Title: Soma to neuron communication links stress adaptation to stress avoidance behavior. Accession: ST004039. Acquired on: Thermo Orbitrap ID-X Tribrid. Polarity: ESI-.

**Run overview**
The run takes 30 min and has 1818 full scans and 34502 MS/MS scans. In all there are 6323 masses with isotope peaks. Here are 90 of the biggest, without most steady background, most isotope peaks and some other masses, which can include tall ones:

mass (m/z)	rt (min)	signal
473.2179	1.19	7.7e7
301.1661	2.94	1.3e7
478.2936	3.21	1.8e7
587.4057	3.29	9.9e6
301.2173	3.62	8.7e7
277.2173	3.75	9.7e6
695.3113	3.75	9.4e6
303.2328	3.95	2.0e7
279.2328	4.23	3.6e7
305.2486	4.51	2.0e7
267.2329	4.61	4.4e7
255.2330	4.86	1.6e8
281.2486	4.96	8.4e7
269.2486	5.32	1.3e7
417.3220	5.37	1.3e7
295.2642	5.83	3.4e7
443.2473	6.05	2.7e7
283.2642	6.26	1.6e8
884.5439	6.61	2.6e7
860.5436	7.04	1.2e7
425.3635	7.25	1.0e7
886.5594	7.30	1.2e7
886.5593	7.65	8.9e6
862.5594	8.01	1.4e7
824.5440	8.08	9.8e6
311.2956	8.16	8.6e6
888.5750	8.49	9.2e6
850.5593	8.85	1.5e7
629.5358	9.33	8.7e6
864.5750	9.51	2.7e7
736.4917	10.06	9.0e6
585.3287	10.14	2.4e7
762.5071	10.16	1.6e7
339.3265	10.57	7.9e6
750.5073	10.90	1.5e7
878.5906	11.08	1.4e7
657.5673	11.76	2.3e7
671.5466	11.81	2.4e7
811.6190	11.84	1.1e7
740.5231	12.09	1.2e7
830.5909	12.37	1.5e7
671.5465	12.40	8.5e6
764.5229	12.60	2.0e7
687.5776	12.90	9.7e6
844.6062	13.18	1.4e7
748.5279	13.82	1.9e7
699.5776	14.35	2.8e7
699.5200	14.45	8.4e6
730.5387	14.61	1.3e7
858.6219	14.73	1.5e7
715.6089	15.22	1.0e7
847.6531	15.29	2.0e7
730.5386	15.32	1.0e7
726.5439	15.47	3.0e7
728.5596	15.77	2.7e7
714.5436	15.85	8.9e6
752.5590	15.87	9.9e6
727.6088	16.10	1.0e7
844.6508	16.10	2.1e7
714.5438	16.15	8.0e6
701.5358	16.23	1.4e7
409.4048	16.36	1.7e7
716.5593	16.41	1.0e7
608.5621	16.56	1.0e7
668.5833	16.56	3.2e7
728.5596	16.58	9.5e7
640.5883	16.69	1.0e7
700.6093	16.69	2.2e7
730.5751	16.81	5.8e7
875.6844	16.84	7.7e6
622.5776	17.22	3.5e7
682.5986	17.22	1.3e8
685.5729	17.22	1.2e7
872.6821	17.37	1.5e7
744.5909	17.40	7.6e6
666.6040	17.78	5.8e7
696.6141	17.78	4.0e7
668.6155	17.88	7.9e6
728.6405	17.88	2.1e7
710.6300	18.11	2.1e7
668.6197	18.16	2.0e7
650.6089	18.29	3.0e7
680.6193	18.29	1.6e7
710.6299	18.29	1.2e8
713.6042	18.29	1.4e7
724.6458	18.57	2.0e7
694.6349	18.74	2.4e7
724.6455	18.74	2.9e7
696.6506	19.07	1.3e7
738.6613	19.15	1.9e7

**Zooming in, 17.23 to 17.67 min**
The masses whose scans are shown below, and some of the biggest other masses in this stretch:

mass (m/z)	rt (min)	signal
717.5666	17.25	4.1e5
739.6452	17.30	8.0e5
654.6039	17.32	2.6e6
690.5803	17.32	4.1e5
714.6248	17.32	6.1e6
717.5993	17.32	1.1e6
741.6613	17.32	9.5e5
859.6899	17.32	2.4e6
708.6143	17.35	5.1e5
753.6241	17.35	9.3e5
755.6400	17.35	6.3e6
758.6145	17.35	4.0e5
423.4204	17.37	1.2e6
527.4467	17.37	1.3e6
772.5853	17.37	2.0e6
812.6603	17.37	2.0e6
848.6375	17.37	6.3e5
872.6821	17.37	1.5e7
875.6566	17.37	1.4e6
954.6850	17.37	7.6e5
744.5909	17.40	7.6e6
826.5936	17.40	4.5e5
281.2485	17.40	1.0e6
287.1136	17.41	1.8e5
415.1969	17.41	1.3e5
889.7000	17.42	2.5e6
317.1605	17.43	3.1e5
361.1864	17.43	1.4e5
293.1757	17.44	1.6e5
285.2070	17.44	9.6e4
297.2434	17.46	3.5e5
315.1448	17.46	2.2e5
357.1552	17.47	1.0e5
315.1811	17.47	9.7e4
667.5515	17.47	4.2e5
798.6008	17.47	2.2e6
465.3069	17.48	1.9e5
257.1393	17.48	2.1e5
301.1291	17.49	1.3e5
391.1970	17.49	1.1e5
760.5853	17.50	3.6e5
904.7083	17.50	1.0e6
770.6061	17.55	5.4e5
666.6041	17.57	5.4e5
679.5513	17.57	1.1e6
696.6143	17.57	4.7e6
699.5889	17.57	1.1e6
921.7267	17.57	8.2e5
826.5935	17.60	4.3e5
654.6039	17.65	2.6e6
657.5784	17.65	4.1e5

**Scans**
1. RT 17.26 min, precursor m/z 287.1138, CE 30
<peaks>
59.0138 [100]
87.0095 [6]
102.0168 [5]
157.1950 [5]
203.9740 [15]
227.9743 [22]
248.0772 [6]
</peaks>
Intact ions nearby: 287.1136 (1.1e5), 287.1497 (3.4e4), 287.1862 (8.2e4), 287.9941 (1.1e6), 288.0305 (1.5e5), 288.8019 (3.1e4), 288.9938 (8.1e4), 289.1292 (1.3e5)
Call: Tentative composition C13H19O7-. The spectrum may be mixed.
Annotated peaks: 59.0138 C2H3O2- | 87.0095 C3H3O3-

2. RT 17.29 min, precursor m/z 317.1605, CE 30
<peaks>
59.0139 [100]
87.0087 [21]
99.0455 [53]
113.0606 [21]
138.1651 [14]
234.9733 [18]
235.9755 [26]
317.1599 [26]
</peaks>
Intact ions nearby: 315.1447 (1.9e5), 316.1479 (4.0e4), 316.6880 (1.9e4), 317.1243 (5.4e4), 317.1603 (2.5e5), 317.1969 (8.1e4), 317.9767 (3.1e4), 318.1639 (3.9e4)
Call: Tentative composition C15H25O7-.
Annotated peaks: 59.0139 C2H3O2- | 87.0087 C3H3O3- | 99.0455 C5H7O2- | 113.0606 C6H9O2- | 317.1599 precursor

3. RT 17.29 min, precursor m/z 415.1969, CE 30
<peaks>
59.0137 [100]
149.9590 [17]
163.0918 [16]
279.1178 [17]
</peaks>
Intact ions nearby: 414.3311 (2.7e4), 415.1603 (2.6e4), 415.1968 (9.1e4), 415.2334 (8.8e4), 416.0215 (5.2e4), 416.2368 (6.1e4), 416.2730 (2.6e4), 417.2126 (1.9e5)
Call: Tentative composition C20H31O9-. The spectrum may be mixed.
Annotated peaks: 59.0137 C2H3O2-

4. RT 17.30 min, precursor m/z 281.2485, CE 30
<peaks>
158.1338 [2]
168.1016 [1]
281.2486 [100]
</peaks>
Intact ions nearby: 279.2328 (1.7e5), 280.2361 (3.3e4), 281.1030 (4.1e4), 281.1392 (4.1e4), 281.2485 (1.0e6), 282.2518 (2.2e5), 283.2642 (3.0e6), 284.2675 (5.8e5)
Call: Tentative composition C18H33O2-. This scan alone may not settle the call.

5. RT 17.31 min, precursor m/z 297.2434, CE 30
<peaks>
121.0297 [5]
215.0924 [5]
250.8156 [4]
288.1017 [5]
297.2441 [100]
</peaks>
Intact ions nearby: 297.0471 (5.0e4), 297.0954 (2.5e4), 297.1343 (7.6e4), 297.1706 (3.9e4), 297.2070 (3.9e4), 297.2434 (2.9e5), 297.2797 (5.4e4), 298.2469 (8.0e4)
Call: The ion is C18H33O3-. This scan alone may not settle the call.

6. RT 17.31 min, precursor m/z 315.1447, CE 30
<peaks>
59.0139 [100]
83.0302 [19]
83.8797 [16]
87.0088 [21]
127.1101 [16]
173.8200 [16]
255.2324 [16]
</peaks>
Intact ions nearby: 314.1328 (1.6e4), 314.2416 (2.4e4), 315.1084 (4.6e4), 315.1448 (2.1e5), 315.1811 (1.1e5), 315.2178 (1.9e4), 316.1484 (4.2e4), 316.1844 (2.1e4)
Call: The ion is C15H23O7-. This scan alone may not settle the call.
Annotated peaks: 59.0139 C2H3O2- | 87.0088 C3H3O3-

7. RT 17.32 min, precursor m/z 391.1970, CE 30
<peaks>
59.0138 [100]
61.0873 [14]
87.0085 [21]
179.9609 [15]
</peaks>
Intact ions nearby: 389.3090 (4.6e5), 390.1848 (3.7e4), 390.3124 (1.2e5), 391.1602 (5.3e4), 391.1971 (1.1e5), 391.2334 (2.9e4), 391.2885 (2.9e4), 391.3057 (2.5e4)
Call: Tentative composition C18H31O9-. The spectrum may be mixed.
Annotated peaks: 59.0138 C2H3O2- | 87.0085 C3H3O3-

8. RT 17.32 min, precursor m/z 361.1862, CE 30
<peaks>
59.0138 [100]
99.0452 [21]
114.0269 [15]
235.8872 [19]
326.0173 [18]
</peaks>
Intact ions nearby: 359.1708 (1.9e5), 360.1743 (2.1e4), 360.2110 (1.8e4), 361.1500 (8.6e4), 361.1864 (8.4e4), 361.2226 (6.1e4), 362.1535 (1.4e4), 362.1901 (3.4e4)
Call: The ion is C17H29O8-.
Annotated peaks: 59.0138 C2H3O2- | 99.0452 C5H7O2-

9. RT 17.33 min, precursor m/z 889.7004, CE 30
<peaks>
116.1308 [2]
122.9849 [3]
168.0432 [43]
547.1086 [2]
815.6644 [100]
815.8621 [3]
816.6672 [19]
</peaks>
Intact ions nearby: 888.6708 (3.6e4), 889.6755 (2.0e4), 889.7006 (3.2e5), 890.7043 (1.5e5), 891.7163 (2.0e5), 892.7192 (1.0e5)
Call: Lipid SM 42:1;O3 (C47H95N2O7P, [M+CH3COO]-); chains and positions are not fixed.
Annotated peaks: 168.0432 C4H11NO4P- | 815.6644 C46H92N2O7P- loss of C3H6O2

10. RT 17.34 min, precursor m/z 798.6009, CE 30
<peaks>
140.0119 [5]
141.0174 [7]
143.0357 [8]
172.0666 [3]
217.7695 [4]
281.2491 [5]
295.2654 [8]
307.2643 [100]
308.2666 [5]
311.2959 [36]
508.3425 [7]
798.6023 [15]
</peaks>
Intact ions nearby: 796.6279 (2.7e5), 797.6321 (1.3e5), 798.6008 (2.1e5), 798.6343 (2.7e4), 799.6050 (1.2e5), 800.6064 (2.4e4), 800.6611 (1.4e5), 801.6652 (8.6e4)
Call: The fragments point to phosphatidylethanolamine: PE 20:0_20:2, C45H86NO8P, [M-H]-. Chain lengths come from the fragments; sn-positions and double-bond positions are open.
Annotated peaks: 140.0119 C2H7NO4P- | 143.0357 C6H7O4- | 281.2491 C18H33O2- | 307.2643 C20H35O2- | 311.2959 C20H39O2- | 798.6023 precursor

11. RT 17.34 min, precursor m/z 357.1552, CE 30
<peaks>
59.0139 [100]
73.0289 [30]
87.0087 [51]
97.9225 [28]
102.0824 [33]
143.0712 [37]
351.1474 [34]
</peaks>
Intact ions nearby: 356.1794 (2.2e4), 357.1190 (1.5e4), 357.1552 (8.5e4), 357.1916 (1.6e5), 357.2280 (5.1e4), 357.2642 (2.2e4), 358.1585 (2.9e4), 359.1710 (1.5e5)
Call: The ion is C17H25O8-.
Annotated peaks: 59.0139 C2H3O2- | 73.0289 C3H5O2- | 87.0087 C3H3O3- | 143.0712 C7H11O3-

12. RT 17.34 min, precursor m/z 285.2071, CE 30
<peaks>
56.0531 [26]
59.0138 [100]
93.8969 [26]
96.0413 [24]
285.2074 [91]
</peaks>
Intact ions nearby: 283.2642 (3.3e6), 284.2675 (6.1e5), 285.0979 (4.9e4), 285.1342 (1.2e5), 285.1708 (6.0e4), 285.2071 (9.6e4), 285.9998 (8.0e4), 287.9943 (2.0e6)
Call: The ion is C16H29O4-.
Annotated peaks: 59.0138 C2H3O2- | 285.2074 precursor

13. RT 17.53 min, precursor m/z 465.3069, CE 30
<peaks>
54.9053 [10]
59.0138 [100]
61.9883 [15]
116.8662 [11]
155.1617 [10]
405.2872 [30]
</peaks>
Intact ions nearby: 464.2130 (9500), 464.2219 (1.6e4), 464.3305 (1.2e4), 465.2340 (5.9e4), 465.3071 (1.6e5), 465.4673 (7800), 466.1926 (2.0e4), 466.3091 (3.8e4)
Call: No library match. Ranked ion formulas (unconfirmed): C24H41N4O5-, score 0.08. Mass differences fit C2H4O2 to 405.2872.

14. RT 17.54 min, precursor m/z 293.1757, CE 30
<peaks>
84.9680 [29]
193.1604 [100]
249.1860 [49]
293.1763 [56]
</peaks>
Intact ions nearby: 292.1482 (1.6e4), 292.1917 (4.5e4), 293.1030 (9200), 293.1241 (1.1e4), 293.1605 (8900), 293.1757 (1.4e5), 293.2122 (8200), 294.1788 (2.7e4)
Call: Likely formula C17H26O4 ([M-H]-, ion C17H25O4-).
Annotated peaks: 193.1604 C13H21O- | 249.1860 C16H25O2- loss of CO2 | 293.1763 precursor

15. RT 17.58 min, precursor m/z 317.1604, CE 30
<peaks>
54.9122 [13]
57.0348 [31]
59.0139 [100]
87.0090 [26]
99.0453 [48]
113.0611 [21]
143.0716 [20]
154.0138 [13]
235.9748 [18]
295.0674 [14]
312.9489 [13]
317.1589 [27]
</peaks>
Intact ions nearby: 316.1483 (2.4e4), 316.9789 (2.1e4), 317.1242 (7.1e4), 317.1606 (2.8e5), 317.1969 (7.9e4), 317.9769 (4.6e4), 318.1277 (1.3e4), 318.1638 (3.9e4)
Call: The ion is C15H25O7-.
Annotated peaks: 57.0348 C3H5O- | 59.0139 C2H3O2- | 87.0090 C3H3O3- | 99.0453 C5H7O2- | 113.0611 C6H9O2- | 143.0716 C7H11O3- | 317.1589 precursor

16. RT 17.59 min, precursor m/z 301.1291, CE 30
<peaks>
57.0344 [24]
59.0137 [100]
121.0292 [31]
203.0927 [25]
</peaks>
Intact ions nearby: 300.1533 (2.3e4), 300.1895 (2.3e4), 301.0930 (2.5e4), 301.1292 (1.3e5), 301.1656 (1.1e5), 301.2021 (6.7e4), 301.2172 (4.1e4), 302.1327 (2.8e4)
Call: The ion is C14H21O7-.
Annotated peaks: 57.0344 C3H5O- | 59.0137 C2H3O2- | 121.0292 C7H5O2- | 203.0927 C9H15O5- loss of C5H6O2

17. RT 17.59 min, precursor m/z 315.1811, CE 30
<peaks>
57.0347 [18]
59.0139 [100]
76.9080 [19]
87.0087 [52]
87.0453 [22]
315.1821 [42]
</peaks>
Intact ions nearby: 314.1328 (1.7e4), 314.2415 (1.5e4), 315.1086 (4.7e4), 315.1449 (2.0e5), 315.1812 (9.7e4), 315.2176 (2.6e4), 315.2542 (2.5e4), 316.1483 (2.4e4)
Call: The ion is C16H27O6-.
Annotated peaks: 57.0347 C3H5O- | 59.0139 C2H3O2- | 87.0087 C3H3O3- | 87.0453 C4H7O2- | 315.1821 precursor

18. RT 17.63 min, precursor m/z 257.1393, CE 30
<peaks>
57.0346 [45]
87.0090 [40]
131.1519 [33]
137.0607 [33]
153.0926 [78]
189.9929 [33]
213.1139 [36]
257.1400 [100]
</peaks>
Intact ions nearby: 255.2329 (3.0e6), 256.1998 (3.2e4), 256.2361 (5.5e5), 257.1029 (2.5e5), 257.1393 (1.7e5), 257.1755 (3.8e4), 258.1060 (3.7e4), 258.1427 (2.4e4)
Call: The ion is C13H21O5-.
Annotated peaks: 57.0346 C3H5O- | 87.0090 C3H3O3- | 137.0607 C8H9O2- | 153.0926 C9H13O2- | 213.1139 C11H17O4- loss of C2H4O | 257.1400 precursor

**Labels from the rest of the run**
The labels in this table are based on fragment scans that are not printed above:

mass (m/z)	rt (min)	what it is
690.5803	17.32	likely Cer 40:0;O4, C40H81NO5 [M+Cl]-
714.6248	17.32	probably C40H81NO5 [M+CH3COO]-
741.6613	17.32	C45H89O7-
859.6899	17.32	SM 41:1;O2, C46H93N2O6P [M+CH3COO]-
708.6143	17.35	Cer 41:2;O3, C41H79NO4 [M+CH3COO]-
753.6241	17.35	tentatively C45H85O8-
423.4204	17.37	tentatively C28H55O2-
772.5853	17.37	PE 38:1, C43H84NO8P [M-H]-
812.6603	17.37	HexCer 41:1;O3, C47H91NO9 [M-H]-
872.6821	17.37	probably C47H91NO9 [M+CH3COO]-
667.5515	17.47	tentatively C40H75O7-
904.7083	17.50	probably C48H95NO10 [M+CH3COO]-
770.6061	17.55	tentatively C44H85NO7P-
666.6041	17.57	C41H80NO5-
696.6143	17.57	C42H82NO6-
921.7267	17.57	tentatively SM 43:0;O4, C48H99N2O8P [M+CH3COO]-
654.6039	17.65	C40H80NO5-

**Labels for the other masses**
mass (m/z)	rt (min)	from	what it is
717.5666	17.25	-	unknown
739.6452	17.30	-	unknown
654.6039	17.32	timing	probably [M-H]- of the molecule that gives 690.5803 (likely Cer 40:0;O4)
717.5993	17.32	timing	probably [M+NO3]- of the molecule that gives 690.5803 (likely Cer 40:0;O4)
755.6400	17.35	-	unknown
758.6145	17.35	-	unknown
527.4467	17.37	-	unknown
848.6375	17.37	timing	probably [M+Cl]- of the molecule that gives 812.6603 (HexCer 41:1;O3)
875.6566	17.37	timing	probably [M+NO3]- of the molecule that gives 812.6603 (HexCer 41:1;O3)
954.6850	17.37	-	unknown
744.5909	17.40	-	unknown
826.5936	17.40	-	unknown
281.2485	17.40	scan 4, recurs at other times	tentatively C18H33O2- (perhaps background, or a peak's tail)
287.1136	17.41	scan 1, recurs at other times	tentatively C13H19O7- (the spectrum may be mixed) (perhaps background, or a peak's tail)
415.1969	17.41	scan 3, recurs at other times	tentatively C20H31O9- (the spectrum may be mixed) (perhaps background, or a peak's tail)
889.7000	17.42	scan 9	SM 42:1;O3, C47H95N2O7P [M+CH3COO]-
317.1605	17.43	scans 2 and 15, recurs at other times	tentatively C15H25O7- (perhaps background, or a peak's tail)
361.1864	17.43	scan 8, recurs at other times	C17H29O8- (perhaps background, or a peak's tail)
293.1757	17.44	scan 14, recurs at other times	probably C17H26O4 [M-H]- (perhaps background, or a peak's tail)
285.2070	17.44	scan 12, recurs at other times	C16H29O4- (perhaps background, or a peak's tail)
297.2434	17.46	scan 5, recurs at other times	probably C18H33O3- (perhaps background, or a peak's tail)
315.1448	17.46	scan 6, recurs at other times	probably C15H23O7- (perhaps background, or a peak's tail)
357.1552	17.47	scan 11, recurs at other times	C17H25O8- (perhaps background, or a peak's tail)
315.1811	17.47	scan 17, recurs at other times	C16H27O6- (perhaps background, or a peak's tail)
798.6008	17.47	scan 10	PE 20:0_20:2, C45H86NO8P [M-H]-
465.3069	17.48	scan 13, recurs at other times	unknown (perhaps background, or a peak's tail)
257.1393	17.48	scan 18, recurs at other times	C13H21O5- (perhaps background, or a peak's tail)
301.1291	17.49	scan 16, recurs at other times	C14H21O7- (perhaps background, or a peak's tail)
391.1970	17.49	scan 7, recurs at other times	tentatively C18H31O9- (the spectrum may be mixed) (perhaps background, or a peak's tail)
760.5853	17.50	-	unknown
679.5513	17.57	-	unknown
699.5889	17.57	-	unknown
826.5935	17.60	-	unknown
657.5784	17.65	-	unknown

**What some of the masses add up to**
- At 17.32 min, 3 masses probably come from one molecule, likely Cer 40:0;O4 (C40H81NO5): 690.5803 [M+Cl]-, 654.6039 [M-H]- and 717.5993 [M+NO3]-.
- At 17.37 min, 3 masses probably come from one molecule, HexCer 41:1;O3 (C47H91NO9): 812.6603 [M-H]-, 848.6375 [M+Cl]- and 875.6566 [M+NO3]-.